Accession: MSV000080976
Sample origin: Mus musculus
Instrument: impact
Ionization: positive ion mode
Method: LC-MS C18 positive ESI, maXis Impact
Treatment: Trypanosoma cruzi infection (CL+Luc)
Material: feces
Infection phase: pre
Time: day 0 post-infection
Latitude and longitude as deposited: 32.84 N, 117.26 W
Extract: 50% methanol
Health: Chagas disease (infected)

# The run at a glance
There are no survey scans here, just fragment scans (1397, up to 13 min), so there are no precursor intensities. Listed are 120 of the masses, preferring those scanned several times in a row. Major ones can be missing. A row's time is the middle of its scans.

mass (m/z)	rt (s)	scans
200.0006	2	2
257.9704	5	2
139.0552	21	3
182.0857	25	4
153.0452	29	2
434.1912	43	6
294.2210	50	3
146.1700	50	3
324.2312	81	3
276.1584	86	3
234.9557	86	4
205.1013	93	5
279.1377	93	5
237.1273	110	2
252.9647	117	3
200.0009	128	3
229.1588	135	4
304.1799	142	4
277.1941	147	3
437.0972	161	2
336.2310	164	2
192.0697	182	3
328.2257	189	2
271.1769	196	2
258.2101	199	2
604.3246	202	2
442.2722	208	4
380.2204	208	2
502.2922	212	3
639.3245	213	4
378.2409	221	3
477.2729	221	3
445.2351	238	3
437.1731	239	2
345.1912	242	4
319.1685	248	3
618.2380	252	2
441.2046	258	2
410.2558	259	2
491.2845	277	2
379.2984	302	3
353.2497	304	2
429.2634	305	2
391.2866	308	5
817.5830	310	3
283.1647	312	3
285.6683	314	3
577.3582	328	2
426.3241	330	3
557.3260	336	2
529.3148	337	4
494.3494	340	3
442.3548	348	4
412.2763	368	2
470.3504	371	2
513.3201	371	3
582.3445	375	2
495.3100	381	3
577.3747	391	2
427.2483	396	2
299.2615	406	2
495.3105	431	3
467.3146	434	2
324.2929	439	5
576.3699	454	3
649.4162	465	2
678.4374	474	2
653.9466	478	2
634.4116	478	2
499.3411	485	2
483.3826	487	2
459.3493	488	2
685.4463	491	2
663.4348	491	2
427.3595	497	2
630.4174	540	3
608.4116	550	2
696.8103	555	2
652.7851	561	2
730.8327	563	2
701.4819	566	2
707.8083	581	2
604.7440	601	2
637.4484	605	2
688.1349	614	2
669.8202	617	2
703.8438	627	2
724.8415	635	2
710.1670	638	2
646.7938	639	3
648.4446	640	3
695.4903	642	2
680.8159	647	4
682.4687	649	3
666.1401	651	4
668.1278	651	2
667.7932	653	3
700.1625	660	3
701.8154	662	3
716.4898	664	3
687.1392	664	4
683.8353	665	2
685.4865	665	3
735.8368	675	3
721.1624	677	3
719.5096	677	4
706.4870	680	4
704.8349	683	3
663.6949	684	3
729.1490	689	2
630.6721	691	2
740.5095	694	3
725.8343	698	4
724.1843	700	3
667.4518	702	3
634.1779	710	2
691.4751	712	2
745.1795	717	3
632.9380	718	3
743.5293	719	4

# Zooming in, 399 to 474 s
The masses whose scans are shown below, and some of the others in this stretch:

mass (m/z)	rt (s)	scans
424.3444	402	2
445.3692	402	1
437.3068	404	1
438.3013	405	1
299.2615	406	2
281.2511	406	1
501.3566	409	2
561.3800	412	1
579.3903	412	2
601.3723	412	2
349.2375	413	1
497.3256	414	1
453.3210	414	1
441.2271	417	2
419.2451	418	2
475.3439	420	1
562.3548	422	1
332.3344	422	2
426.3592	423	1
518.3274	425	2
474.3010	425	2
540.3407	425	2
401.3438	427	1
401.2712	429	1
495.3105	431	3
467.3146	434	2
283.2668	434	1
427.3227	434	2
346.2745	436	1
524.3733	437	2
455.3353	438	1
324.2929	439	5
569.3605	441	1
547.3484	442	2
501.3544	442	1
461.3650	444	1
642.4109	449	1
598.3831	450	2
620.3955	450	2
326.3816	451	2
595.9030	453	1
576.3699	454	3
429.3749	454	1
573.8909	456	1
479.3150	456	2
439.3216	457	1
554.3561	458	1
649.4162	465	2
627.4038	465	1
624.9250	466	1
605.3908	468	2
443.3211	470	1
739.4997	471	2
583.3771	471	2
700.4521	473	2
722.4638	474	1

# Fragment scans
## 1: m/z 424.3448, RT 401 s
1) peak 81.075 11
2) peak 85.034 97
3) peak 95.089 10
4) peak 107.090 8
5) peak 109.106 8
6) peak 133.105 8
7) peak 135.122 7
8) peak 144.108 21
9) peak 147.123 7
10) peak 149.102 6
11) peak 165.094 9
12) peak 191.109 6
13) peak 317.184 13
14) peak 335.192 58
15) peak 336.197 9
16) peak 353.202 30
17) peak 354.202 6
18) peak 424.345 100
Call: Ion formula probably C25H46NO4+. Much of the strong signal is not assigned to this ion.

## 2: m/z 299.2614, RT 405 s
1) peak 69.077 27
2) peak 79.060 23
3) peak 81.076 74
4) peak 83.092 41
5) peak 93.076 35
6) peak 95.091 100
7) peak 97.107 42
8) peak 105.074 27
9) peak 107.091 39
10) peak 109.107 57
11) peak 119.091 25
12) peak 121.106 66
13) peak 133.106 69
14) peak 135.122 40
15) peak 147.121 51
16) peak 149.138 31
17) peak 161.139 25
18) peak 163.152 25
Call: The ion is C18H35O3+. A better scan would help confirm this. Much of the strong signal is not assigned to this ion.

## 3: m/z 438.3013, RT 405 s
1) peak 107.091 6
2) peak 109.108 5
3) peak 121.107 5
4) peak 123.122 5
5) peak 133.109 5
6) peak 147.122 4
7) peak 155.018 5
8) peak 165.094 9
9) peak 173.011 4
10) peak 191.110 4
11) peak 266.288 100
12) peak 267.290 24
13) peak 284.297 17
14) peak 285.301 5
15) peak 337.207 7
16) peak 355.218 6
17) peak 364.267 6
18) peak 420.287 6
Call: Ion formula probably C21H45NO6P+. A better scan would help confirm this.

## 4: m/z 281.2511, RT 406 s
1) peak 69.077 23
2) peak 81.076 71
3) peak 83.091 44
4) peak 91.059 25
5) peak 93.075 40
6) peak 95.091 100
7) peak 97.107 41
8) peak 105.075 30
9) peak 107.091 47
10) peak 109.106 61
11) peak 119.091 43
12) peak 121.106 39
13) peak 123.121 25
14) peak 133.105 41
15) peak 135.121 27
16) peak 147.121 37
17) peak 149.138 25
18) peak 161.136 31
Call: Ion formula probably C18H33O2+. A better scan would help confirm this. Much of the strong signal is not assigned to this ion.

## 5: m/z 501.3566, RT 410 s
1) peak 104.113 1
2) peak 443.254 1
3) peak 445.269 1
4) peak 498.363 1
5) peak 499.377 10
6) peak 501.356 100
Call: Ion formula probably C29H50NaO5+. Another ion of the same compound would help confirm this.

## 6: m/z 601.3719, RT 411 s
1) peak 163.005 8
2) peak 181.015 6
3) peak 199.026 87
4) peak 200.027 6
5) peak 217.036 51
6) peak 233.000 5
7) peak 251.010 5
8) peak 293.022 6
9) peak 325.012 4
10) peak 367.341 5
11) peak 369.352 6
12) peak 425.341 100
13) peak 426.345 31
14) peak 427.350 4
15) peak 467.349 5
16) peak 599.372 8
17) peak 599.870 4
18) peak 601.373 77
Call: Ion formula probably C33H54NaO8+. Another ion of the same compound would help confirm this. Confidence 0.85.
Peak formulas, by exact mass: 181.015 = C8H5O5+; 199.026 = C8H7O6+; 217.036 = C8H9O7+; 425.341 = C27H46NaO2+; 601.373 = C33H54NaO8+ precursor

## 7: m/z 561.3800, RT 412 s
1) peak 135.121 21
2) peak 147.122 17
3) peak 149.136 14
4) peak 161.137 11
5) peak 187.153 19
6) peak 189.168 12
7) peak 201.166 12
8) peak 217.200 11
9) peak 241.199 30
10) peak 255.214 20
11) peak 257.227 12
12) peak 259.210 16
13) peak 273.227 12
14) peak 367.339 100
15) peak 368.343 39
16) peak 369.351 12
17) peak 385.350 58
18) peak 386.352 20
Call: Ion formula probably C33H53O7+. Another ion of the same compound would help confirm this.

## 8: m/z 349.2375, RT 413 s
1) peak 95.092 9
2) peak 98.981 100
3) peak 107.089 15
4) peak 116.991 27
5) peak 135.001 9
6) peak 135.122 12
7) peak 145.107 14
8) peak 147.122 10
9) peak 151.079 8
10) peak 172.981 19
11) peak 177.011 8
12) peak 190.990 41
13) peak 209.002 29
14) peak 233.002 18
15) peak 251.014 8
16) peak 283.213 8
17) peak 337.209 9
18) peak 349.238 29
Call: Ion formula probably C21H33O4+. A better scan would help confirm this. Much of the strong signal is not assigned to this ion.

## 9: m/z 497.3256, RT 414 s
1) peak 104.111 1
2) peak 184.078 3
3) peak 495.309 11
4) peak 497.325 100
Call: Ion formula probably C29H46NaO5+. A better scan would help confirm this.

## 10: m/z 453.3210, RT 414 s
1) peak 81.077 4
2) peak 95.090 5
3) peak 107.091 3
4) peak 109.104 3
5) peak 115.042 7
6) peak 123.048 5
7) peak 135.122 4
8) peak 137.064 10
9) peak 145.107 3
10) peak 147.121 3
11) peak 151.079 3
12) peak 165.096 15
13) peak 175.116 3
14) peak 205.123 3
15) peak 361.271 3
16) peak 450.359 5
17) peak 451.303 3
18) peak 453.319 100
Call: The ion is C24H46NaO6+. A better scan would help confirm this.

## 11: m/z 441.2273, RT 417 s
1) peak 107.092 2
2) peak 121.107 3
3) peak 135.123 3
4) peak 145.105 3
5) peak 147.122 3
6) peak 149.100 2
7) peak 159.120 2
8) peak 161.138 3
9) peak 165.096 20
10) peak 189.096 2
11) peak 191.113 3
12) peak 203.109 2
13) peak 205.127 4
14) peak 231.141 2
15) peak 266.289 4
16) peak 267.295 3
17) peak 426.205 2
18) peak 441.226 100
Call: The ion is C24H34NaO6+. A better scan would help confirm this.

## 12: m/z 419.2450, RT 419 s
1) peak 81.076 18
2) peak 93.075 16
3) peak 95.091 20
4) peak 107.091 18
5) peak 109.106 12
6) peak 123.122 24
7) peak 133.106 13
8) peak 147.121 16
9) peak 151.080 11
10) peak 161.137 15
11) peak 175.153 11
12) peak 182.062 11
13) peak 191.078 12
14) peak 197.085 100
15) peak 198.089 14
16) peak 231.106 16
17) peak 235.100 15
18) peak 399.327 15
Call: Ion formula probably C24H35O6+. A better scan would help confirm this. Much of the strong signal is not assigned to this ion.

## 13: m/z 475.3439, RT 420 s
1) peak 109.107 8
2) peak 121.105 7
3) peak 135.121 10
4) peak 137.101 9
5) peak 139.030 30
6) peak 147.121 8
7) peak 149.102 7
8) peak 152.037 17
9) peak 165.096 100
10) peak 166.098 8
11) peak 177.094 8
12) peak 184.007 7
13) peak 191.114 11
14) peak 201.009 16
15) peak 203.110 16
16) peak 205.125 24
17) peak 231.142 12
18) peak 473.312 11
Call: Ion formula probably C29H47O5+. Much of the strong signal is not assigned to this ion.

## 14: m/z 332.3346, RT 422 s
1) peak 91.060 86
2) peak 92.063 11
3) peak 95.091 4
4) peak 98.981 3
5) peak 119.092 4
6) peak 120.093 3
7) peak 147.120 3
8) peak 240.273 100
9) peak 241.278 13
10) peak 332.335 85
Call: The ion is C23H42N+. A better scan would help confirm this. Much of the strong signal is not assigned to this ion.

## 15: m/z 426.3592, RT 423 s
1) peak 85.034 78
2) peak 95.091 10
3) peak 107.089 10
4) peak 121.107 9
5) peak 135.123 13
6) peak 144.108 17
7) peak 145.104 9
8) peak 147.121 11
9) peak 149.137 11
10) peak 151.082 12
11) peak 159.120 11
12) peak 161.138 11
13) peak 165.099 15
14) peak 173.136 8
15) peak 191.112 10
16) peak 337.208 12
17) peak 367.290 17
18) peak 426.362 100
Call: The ion is C25H48NO4+. Much of the strong signal is not assigned to this ion.

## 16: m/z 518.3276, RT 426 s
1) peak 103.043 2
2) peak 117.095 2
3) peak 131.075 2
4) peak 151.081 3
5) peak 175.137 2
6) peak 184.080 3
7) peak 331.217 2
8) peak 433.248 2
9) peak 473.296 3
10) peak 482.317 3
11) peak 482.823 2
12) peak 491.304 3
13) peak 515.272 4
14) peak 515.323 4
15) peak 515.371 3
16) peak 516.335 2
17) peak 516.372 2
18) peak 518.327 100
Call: Ion formula probably C26H49NO7P+. A better scan would help confirm this.

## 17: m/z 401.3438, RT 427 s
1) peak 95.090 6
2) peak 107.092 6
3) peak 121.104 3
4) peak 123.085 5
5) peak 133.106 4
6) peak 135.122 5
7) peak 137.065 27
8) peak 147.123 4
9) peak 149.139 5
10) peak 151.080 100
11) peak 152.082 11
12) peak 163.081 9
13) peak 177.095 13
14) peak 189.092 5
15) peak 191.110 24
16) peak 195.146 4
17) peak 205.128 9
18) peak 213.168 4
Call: Ion formula probably C27H45O2+. This spectrum alone may not be enough to confirm it. Much of the strong signal is not assigned to this ion.

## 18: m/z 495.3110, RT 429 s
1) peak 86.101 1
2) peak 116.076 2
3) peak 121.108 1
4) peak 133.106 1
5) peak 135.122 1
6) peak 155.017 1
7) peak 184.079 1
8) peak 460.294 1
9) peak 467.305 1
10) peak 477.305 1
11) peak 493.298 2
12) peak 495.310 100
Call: Ion formula probably C26H43N2O7+. A better scan would help confirm this.

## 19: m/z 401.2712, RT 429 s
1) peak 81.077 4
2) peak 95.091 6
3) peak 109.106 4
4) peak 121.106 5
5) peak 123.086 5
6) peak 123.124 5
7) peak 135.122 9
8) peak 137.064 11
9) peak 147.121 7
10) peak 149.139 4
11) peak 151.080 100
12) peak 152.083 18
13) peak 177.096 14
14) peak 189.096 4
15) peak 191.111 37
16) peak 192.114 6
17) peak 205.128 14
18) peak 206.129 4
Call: Ion formula probably C25H37O4+. Much of the strong signal is not assigned to this ion.

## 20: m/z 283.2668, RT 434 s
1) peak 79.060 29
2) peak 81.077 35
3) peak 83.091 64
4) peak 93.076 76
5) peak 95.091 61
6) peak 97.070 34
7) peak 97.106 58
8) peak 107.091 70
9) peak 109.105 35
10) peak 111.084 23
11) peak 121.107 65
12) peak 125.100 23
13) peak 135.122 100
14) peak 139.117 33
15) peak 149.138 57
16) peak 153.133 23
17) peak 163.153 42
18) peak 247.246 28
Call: Ion formula probably C18H35O2+. A better scan would help confirm this. Much of the strong signal is not assigned to this ion.

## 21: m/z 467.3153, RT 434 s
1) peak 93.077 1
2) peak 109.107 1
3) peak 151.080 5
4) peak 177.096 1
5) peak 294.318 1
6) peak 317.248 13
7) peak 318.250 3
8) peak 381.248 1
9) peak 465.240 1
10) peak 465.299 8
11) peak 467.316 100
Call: Ion formula probably C28H44NaO4+. A better scan would help confirm this.

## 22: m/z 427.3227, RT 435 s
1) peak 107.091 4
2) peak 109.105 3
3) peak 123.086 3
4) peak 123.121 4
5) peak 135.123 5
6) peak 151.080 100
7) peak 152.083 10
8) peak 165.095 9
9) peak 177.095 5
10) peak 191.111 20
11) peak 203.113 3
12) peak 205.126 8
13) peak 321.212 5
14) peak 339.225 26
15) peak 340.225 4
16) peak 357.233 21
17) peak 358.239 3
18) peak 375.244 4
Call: Likely formula C28H42O3 ([M+H]+, ion C28H43O3+). Much of the strong signal is not assigned to this ion.

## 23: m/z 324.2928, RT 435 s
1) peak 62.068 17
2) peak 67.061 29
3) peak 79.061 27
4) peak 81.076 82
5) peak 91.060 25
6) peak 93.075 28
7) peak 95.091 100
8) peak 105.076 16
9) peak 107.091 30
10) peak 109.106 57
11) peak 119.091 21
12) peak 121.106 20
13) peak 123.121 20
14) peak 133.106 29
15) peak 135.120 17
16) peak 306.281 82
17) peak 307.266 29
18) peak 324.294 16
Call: The ion is C20H38NO2+. A better scan would help confirm this. Much of the strong signal is not assigned to this ion.

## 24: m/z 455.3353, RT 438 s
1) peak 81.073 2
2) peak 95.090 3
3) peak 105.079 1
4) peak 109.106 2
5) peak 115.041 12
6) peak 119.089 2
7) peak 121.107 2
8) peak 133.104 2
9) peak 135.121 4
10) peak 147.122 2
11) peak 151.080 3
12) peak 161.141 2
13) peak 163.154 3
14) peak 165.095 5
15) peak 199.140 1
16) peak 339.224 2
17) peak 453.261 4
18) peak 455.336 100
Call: Ion formula probably C24H48NaO6+.

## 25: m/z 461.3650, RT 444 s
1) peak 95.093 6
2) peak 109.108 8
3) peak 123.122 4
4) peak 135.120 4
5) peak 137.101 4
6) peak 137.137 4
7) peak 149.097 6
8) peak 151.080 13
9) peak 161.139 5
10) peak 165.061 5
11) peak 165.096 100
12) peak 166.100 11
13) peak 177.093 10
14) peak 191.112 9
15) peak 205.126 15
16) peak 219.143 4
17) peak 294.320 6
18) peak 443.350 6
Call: The ion is C29H49O4+. A better scan would help confirm this. Much of the strong signal is not assigned to this ion.

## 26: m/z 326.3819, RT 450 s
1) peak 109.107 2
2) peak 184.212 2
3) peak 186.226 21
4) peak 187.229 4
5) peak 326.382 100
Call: Ion formula probably C22H48N+. A better scan would help confirm this.

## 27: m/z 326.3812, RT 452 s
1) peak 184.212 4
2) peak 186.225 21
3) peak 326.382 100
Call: The ion is C22H48N+. A better scan would help confirm this.

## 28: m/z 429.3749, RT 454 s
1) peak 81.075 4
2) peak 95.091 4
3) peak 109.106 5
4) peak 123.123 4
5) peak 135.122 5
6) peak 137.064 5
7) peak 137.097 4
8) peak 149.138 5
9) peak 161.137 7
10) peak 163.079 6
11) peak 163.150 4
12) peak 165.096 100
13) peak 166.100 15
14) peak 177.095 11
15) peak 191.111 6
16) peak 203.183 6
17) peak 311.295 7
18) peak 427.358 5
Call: Ion formula probably C29H49O2+. Much of the strong signal is not assigned to this ion.

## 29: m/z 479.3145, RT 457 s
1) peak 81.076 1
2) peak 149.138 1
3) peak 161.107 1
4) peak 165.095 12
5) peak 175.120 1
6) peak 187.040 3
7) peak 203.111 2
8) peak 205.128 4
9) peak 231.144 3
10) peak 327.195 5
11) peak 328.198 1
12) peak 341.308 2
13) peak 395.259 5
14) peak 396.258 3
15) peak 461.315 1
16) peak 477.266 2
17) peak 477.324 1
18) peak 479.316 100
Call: Ion formula probably C29H44NaO4+. A better scan would help confirm this.

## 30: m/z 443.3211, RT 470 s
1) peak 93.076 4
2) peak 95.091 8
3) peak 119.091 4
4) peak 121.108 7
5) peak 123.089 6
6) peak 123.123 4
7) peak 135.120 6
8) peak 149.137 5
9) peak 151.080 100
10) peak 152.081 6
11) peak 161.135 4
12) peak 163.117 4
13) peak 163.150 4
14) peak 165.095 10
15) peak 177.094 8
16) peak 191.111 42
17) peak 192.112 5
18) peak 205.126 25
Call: Ion formula probably C28H43O4+. A better scan would help confirm this. Much of the strong signal is not assigned to this ion.

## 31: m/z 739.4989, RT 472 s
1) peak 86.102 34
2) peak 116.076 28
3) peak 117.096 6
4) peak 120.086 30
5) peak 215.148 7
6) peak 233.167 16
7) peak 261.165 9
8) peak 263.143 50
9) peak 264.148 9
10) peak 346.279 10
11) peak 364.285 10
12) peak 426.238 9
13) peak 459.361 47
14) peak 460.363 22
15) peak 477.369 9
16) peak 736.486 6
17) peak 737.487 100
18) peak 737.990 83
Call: Ion formula probably C42H67N4O7+. A better scan would help confirm this.

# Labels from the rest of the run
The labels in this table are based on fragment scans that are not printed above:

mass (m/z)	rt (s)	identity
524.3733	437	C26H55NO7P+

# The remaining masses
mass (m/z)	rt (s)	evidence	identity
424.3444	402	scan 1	tentatively C25H46NO4+ (the spectrum may be mixed)
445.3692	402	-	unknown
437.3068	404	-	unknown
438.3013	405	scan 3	tentatively C21H45NO6P+
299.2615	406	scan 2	probably C18H35O3+ (the spectrum may be mixed)
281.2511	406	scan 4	tentatively C18H33O2+ (the spectrum may be mixed)
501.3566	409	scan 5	tentatively C29H50NaO5+
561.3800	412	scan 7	tentatively C33H53O7+
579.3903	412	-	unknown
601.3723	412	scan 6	tentatively C33H54NaO8+
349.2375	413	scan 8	tentatively C21H33O4+ (the spectrum may be mixed)
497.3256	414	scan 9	tentatively C29H46NaO5+
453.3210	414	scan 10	probably C24H46NaO6+
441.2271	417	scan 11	probably C24H34NaO6+
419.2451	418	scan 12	tentatively C24H35O6+ (the spectrum may be mixed)
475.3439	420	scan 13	tentatively C29H47O5+ (the spectrum may be mixed)
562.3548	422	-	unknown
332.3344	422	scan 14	probably C23H42N+ (the spectrum may be mixed)
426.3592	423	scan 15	probably C25H48NO4+ (the spectrum may be mixed)
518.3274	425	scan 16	tentatively C26H49NO7P+
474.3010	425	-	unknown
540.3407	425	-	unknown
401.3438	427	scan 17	tentatively C27H45O2+ (the spectrum may be mixed)
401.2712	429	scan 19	tentatively C25H37O4+ (the spectrum may be mixed)
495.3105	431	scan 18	tentatively C26H43N2O7+
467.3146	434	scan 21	tentatively C28H44NaO4+
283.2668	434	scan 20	tentatively C18H35O2+ (the spectrum may be mixed)
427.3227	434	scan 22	probably C28H42O3 [M+H]+ (the spectrum may be mixed)
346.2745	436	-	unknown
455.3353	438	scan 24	tentatively C24H48NaO6+
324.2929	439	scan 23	probably C20H38NO2+ (the spectrum may be mixed)
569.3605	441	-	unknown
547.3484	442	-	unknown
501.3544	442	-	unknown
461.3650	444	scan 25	probably C29H49O4+ (the spectrum may be mixed)
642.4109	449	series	probably a PEG-type polymer or detergent, one of a series 44.026 Da apart in neutral mass
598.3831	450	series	probably a PEG-type polymer or detergent, one of a series 44.026 Da apart in neutral mass
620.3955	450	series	probably a PEG-type polymer or detergent, one of a series 44.026 Da apart in neutral mass
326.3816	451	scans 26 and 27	tentatively C22H48N+
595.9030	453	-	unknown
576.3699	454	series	probably a PEG-type polymer or detergent, one of a series 44.026 Da apart in neutral mass
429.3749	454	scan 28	tentatively C29H49O2+ (the spectrum may be mixed)
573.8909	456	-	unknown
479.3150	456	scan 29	tentatively C29H44NaO4+
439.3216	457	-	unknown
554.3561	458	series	probably a PEG-type polymer or detergent, one of a series 44.026 Da apart in neutral mass
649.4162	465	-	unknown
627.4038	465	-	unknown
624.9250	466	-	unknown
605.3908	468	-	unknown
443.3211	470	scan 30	tentatively C28H43O4+ (the spectrum may be mixed)
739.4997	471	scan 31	tentatively C42H67N4O7+
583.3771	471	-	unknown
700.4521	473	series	probably a PEG-type polymer or detergent, one of a series 44.026 Da apart in neutral mass
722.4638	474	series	probably a PEG-type polymer or detergent, one of a series 44.026 Da apart in neutral mass